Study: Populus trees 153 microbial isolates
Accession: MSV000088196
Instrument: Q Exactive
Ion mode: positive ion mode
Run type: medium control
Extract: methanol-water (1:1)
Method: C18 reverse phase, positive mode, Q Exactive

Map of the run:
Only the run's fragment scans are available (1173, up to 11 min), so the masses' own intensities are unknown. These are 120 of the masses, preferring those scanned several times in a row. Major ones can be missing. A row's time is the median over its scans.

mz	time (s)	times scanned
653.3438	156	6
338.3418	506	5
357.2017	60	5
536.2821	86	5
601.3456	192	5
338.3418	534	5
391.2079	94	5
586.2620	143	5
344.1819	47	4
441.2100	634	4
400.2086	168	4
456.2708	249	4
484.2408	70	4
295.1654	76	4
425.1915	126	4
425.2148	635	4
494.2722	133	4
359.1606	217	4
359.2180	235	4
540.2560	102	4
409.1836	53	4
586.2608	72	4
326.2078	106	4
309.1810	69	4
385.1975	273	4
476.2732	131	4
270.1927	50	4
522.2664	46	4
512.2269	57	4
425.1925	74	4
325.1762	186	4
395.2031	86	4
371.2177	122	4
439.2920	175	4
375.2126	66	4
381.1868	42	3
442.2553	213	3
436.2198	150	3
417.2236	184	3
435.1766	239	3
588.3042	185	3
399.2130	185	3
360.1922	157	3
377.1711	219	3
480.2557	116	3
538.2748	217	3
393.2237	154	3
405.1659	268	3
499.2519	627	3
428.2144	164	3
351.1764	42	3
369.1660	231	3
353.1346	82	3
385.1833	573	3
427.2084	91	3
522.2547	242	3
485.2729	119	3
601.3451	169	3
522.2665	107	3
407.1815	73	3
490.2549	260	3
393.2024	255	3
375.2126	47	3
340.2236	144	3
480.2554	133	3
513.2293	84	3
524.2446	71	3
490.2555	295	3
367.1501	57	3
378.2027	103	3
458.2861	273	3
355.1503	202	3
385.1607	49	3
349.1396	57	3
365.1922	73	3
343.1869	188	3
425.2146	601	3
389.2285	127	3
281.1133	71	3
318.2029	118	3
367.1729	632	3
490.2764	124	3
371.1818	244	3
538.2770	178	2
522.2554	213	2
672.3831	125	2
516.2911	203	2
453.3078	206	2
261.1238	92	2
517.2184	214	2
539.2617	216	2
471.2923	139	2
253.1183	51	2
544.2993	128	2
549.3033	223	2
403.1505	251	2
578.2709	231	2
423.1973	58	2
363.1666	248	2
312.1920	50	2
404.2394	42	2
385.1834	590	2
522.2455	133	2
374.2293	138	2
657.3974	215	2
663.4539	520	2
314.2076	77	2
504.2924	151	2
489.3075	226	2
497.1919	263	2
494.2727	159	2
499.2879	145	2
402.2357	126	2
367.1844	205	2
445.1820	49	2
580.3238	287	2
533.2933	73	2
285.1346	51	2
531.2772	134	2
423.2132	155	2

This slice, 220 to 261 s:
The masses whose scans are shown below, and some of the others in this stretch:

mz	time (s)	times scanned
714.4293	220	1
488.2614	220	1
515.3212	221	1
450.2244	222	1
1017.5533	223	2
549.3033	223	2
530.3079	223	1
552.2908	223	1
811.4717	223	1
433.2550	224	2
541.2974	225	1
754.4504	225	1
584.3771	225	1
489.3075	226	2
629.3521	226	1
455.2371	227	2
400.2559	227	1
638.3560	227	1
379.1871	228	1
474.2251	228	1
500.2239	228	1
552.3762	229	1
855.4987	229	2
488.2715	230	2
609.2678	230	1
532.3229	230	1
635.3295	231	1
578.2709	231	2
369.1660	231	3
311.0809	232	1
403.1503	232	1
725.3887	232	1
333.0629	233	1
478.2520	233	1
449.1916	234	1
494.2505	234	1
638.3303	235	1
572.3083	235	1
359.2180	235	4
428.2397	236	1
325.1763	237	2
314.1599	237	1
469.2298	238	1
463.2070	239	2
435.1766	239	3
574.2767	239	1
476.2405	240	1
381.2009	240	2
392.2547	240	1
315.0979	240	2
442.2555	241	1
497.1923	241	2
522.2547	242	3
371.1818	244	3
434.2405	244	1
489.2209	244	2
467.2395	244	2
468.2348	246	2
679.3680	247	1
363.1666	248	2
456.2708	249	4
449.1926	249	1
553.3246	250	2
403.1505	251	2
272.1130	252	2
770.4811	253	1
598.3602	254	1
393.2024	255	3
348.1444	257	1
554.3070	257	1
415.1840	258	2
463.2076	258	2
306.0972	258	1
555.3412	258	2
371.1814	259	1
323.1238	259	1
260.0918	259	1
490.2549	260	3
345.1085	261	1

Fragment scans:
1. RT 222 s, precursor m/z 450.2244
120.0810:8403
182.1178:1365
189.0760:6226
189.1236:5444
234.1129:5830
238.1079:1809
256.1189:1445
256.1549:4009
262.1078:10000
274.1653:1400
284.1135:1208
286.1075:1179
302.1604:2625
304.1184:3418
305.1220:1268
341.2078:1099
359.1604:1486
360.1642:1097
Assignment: Best ion formula, uncertain: C22H32N3O7+. Another ion of the same compound would help confirm this. Confidence 0.57.

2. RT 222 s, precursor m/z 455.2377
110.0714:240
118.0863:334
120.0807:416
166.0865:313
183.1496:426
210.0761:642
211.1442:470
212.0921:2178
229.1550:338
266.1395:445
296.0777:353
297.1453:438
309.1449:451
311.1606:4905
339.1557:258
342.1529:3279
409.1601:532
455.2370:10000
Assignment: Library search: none. Formula: undetermined. Low-mass fragments fit 118.0863 C5H12NO2+.

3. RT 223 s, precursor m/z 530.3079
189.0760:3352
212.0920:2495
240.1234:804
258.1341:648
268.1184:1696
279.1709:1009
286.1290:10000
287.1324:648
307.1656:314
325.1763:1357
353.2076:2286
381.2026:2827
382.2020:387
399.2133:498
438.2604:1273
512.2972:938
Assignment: Likely formula C25H43N3O9 ([M+H]+, ion C25H44N3O9+). Confidence 0.98.

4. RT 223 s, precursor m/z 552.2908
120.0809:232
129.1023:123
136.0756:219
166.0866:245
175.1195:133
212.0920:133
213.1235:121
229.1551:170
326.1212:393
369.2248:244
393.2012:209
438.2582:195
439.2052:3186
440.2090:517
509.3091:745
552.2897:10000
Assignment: Appears at about the same time as scan 3, and together they fit one molecule, C25H43N3O9, as [M+H]+ there and [M+Na]+ here. That would make the ion C25H43N3NaO9+.

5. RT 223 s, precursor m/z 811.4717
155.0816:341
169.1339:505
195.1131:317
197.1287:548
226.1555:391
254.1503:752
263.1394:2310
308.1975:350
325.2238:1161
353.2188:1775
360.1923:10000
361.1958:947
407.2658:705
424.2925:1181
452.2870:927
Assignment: Best ion formula, uncertain: C41H63N8O9+. Confidence 0.76.

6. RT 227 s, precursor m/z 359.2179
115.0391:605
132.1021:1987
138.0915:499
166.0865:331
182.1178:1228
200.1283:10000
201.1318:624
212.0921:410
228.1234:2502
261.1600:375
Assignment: Likely formula C17H30N2O6 ([M+H]+, ion C17H31N2O6+). Confidence 0.99. Likely class: Carboxylic acids and derivatives.

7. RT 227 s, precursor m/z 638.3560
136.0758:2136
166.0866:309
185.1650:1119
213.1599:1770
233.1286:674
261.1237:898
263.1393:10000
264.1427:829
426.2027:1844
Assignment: Likely formula C34H47N5O7 ([M+H]+, ion C34H48N5O7+). Confidence 0.92. Likely class: Polypeptides.

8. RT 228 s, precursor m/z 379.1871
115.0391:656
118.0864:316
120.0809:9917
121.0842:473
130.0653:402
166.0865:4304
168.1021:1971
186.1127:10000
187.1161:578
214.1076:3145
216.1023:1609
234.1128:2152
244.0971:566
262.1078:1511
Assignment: Likely formula C19H26N2O6 ([M+H]+, ion C19H27N2O6+). Confidence 1.00.

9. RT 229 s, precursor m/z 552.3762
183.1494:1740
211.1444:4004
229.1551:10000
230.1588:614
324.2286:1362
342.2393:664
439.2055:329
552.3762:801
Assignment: Likely formula C28H49N5O6 ([M+H]+, ion C28H50N5O6+). Confidence 0.97.
Chance of each structure for C28H49N5O6 [M+H]+: CC(C)CC(N)C(=O)N1CCCC1C(=O)NC(CC(C)C)C(=O)N1CCCC1C(=O)NC(CC(C)C)C(=O)O, p=0.33; CCC(C)C(N)C(=O)N1CCCC1C(=O)NC(C(=O)N1CCCC1C(=O)NC(C(=O)O)C(C)CC)C(C)CC (in silico), p=0.10; none of these, p=0.57

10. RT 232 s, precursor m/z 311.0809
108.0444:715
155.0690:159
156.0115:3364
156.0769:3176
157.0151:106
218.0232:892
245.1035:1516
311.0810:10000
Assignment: Level 2: Sulfadimethoxine | C12H14N4O4S | [M+H]+ | COc1cc(NS(=O)(=O)c2ccc(N)cc2)nc(OC)n1

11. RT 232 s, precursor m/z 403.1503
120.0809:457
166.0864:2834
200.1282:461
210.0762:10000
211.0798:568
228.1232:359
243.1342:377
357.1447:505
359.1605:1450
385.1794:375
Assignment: Likely formula C20H22N2O7 ([M+H]+, ion C20H23N2O7+). Confidence 0.88.

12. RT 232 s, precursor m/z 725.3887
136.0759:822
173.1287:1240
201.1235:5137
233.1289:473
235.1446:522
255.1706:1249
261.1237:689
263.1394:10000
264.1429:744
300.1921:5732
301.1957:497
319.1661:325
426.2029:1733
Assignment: Likely formula C37H52N6O9 ([M+H]+, ion C37H53N6O9+). Confidence 0.98. Likely class: Carboxylic acids and derivatives.
Chance of each structure for C37H52N6O9 [M+H]+: CC(C)CC(NC(=O)C(N)CO)C(=O)NC(C(=O)NC(Cc1ccc(O)cc1)C(=O)N1CCCC1C(=O)NC(Cc1ccccc1)C(=O)O)C(C)C (in silico), p=0.10; none of these, p=0.90

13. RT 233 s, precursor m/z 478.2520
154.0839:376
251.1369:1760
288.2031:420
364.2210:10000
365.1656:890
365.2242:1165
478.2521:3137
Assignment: Likely formula C22H37N3O7 ([M+Na]+, ion C22H37N3NaO7+). Confidence 0.98.

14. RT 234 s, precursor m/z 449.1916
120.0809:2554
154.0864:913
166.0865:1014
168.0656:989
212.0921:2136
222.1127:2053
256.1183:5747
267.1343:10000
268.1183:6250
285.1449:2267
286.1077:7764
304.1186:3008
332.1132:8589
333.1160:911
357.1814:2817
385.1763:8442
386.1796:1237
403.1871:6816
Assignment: Likely formula C22H28N2O8 ([M+H]+, ion C22H29N2O8+). Confidence 0.87.

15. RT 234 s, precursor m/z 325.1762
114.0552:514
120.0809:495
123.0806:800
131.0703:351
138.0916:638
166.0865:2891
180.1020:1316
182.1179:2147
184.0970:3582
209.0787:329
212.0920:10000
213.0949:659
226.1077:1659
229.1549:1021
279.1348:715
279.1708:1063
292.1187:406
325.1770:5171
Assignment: Best ion formula, uncertain: C16H25N2O5+. Confidence 0.85.

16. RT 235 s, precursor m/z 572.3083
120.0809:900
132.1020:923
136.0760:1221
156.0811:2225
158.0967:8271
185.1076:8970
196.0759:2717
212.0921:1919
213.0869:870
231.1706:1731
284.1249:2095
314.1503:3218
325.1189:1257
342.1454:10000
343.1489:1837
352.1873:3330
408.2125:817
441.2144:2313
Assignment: Likely formula C29H41N5O7 ([M+H]+, ion C29H42N5O7+). Confidence 0.94.

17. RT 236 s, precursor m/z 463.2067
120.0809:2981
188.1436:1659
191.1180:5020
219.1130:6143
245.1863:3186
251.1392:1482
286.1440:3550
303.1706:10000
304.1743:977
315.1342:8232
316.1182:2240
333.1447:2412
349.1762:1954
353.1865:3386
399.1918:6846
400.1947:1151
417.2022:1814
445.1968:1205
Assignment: Likely formula C23H30N2O8 ([M+H]+, ion C23H31N2O8+). Confidence 0.92.

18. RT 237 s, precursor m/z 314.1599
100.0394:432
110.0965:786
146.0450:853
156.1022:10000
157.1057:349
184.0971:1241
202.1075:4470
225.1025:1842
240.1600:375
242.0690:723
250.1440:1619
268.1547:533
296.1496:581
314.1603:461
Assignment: Likely formula C15H23NO6 ([M+H]+, ion C15H24NO6+). Confidence 0.97.

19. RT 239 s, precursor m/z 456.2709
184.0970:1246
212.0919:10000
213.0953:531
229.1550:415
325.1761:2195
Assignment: Likely formula C22H37N3O7 ([M+H]+, ion C22H38N3O7+). Confidence 0.93.

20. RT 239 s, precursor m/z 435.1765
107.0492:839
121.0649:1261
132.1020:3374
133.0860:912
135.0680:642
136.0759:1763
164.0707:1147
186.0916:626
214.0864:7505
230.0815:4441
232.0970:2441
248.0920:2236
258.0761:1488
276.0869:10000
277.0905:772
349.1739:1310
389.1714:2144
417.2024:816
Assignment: Likely formula C21H26N2O8 ([M+H]+, ion C21H27N2O8+). Confidence 0.87.

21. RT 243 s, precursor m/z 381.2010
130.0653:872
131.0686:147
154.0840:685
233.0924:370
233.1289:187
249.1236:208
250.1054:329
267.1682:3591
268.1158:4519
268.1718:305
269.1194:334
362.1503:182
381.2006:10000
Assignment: This mass peaks at the same time as that of scan 6, and the two masses fit one molecule, C17H30N2O6, as [M+H]+ there and [M+Na]+ here. So this ion is probably C17H30N2NaO6+.

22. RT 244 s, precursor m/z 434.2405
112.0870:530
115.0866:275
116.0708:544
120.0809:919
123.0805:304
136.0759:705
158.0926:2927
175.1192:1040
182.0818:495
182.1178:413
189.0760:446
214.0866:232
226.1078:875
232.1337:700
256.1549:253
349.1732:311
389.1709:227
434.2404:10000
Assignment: Likely formula C21H31N5O5 ([M+H]+, ion C21H32N5O5+). Confidence 0.99.

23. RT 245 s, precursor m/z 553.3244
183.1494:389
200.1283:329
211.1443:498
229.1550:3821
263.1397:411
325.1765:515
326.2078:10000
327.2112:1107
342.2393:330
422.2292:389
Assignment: Likely formula C27H44N4O8 ([M+H]+, ion C27H45N4O8+). Confidence 0.95.

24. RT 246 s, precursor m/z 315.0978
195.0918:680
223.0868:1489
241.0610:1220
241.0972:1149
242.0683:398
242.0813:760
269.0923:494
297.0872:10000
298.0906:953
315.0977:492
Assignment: Likely formula C16H14N2O5 ([M+H]+, ion C16H15N2O5+). Confidence 0.97.

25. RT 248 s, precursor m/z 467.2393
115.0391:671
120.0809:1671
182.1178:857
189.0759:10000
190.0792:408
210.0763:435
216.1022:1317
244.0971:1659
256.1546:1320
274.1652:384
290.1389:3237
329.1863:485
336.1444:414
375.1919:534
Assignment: Likely formula C23H34N2O8 ([M+H]+, ion C23H35N2O8+). Confidence 0.91.

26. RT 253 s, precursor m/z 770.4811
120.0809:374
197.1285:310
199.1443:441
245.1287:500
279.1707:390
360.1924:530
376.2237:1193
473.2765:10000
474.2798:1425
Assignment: Likely formula C40H63N7O8 ([M+H]+, ion C40H64N7O8+). Confidence 0.96.
Chance of each structure for C40H63N7O8 [M+H]+: CC(C)CC(NC(=O)C(Cc1ccccc1)NC(=O)C1CCCN1C(=O)C1CCCN1C(=O)C(NC(=O)C(NC(=O)C(N)C(C)C)C(C)C)C(C)C)C(=O)O (in silico), p=0.15; none of these, p=0.85

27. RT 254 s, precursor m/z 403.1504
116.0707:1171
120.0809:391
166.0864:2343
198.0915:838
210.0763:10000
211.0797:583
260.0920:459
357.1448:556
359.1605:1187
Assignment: Likely formula C20H22N2O7 ([M+H]+, ion C20H23N2O7+). Confidence 0.87. Likely class: Carboxylic acids and derivatives.

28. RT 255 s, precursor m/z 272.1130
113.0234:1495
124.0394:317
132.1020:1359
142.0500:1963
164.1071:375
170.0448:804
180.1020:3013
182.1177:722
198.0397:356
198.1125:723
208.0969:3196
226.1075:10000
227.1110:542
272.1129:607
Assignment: Likely formula C12H17NO6 ([M+H]+, ion C12H18NO6+). Confidence 0.96.

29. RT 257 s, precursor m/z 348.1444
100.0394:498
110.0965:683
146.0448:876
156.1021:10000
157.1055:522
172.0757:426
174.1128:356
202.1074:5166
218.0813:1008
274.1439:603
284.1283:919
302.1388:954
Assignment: Likely formula C18H21NO6 ([M+H]+, ion C18H22NO6+). Confidence 0.93.

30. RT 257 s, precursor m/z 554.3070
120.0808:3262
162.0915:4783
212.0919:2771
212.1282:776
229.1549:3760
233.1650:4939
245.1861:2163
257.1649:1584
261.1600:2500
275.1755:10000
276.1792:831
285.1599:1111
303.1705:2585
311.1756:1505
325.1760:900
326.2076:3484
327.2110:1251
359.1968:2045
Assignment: Likely formula C27H43N3O9 ([M+H]+, ion C27H44N3O9+). Confidence 0.97.

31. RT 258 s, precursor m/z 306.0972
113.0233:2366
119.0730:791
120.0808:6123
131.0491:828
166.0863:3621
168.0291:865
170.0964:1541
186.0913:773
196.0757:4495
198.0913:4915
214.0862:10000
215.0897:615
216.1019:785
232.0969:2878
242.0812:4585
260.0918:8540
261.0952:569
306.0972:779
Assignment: The ion is C15H16NO6+. Confidence 1.00.

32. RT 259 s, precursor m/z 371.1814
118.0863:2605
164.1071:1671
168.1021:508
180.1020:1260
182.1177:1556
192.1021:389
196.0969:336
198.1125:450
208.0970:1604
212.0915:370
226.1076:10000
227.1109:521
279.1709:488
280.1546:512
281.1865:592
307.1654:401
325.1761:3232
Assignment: Likely formula C17H26N2O7 ([M+H]+, ion C17H27N2O7+). Confidence 0.97. Likely class: Carboxylic acids and derivatives.

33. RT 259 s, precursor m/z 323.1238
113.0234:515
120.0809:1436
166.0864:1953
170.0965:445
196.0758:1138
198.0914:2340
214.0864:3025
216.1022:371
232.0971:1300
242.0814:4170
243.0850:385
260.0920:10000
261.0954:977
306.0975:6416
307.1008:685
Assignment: The ion is C15H19N2O6+. Confidence 1.00.

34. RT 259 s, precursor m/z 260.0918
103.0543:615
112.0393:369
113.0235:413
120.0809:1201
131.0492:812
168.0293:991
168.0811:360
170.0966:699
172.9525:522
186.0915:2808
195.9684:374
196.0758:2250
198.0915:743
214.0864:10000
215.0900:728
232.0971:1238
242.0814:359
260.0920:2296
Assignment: The ion is C14H14NO4+. Confidence 1.00. Likely class: Carboxylic acids and derivatives.

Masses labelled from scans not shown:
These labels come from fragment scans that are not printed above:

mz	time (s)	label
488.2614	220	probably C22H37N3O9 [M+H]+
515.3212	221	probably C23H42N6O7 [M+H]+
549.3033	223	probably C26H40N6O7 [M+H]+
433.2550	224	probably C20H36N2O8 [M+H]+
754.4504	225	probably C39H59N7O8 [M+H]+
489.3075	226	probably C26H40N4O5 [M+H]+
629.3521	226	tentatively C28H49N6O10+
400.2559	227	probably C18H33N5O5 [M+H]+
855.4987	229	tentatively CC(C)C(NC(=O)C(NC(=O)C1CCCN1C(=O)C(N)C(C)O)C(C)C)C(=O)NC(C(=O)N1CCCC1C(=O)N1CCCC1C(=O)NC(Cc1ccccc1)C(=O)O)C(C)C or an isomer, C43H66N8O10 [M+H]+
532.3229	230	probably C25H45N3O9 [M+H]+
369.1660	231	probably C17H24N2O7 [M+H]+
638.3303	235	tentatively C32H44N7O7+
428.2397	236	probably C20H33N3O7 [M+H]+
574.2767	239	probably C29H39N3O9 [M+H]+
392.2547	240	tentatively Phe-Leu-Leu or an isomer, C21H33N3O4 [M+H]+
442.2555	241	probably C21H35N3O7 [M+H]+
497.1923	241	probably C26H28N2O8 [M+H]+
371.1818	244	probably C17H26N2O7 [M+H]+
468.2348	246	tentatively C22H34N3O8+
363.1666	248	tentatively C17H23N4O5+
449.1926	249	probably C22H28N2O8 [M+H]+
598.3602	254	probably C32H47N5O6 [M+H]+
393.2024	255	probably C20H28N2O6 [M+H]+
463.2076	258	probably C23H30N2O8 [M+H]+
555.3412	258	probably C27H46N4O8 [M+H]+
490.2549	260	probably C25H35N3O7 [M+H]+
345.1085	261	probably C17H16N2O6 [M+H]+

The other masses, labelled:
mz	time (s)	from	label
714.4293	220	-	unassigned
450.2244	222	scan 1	tentatively C22H32N3O7+
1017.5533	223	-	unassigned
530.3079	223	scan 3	probably C25H43N3O9 [M+H]+
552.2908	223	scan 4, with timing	probably [M+Na]+ of the molecule that gives 530.3079 (C25H43N3O9)
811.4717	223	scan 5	tentatively C41H63N8O9+
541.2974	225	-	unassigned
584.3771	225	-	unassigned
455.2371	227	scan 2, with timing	probably [M+Na]+ of the molecule that gives 433.2550 (C20H36N2O8)
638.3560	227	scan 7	probably C34H47N5O7 [M+H]+
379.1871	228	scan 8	probably C19H26N2O6 [M+H]+
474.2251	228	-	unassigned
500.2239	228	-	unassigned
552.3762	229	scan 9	probably C28H49N5O6 [M+H]+
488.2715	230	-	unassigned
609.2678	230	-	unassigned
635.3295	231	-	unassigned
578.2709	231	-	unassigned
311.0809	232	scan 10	putatively Sulfadimethoxine, C12H14N4O4S [M+H]+, often an added standard
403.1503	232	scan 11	probably C20H22N2O7 [M+H]+
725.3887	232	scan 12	probably C37H52N6O9 [M+H]+
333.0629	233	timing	probably [M+Na]+ of the molecule that gives 311.0809 (putatively Sulfadimethoxine), often an added standard
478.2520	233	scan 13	probably C22H37N3O7 [M+Na]+
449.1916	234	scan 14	probably C22H28N2O8 [M+H]+
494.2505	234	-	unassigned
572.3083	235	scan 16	probably C29H41N5O7 [M+H]+
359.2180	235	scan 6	probably C17H30N2O6 [M+H]+
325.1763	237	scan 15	tentatively C16H25N2O5+
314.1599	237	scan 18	probably C15H23NO6 [M+H]+
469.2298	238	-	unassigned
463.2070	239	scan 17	probably C23H30N2O8 [M+H]+
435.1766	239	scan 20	probably C21H26N2O8 [M+H]+
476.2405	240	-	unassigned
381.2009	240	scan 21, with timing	probably [M+Na]+ of the molecule that gives 359.2180 (C17H30N2O6)
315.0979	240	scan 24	probably C16H14N2O5 [M+H]+
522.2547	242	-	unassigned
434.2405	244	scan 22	probably C21H31N5O5 [M+H]+
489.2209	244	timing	probably [M+Na]+ of the molecule that gives 467.2395 (C23H34N2O8)
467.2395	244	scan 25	probably C23H34N2O8 [M+H]+
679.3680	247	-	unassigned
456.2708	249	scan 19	probably C22H37N3O7 [M+H]+
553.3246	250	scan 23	probably C27H44N4O8 [M+H]+
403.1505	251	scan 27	probably C20H22N2O7 [M+H]+
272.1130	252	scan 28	probably C12H17NO6 [M+H]+
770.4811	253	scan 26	probably C40H63N7O8 [M+H]+
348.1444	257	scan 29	probably C18H21NO6 [M+H]+
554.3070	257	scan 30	probably C27H43N3O9 [M+H]+
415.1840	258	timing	probably [M+Na]+ of the molecule that gives 393.2024 (C20H28N2O6)
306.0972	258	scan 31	C15H16NO6+
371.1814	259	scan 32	probably C17H26N2O7 [M+H]+
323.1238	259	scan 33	C15H19N2O6+
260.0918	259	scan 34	C14H14NO4+

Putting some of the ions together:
- At 223 s, 2 masses probably come from one molecule, C25H43N3O9: 530.3079 [M+H]+ and 552.2908 [M+Na]+.
- At 224 s, 2 masses probably come from one molecule, C20H36N2O8: 433.2550 [M+H]+ and 455.2371 [M+Na]+.
- At 232 s, 2 masses probably come from one molecule, putatively Sulfadimethoxine (C12H14N4O4S), often an added standard: 311.0809 [M+H]+ and 333.0629 [M+Na]+.
- At 235 s, 2 masses probably come from one molecule, C17H30N2O6: 359.2180 [M+H]+ and 381.2009 [M+Na]+.
- At 244 s, 2 masses probably come from one molecule, C23H34N2O8: 467.2395 [M+H]+ and 489.2209 [M+Na]+.
- At 255 s, 2 masses probably come from one molecule, C20H28N2O6: 393.2024 [M+H]+ and 415.1840 [M+Na]+.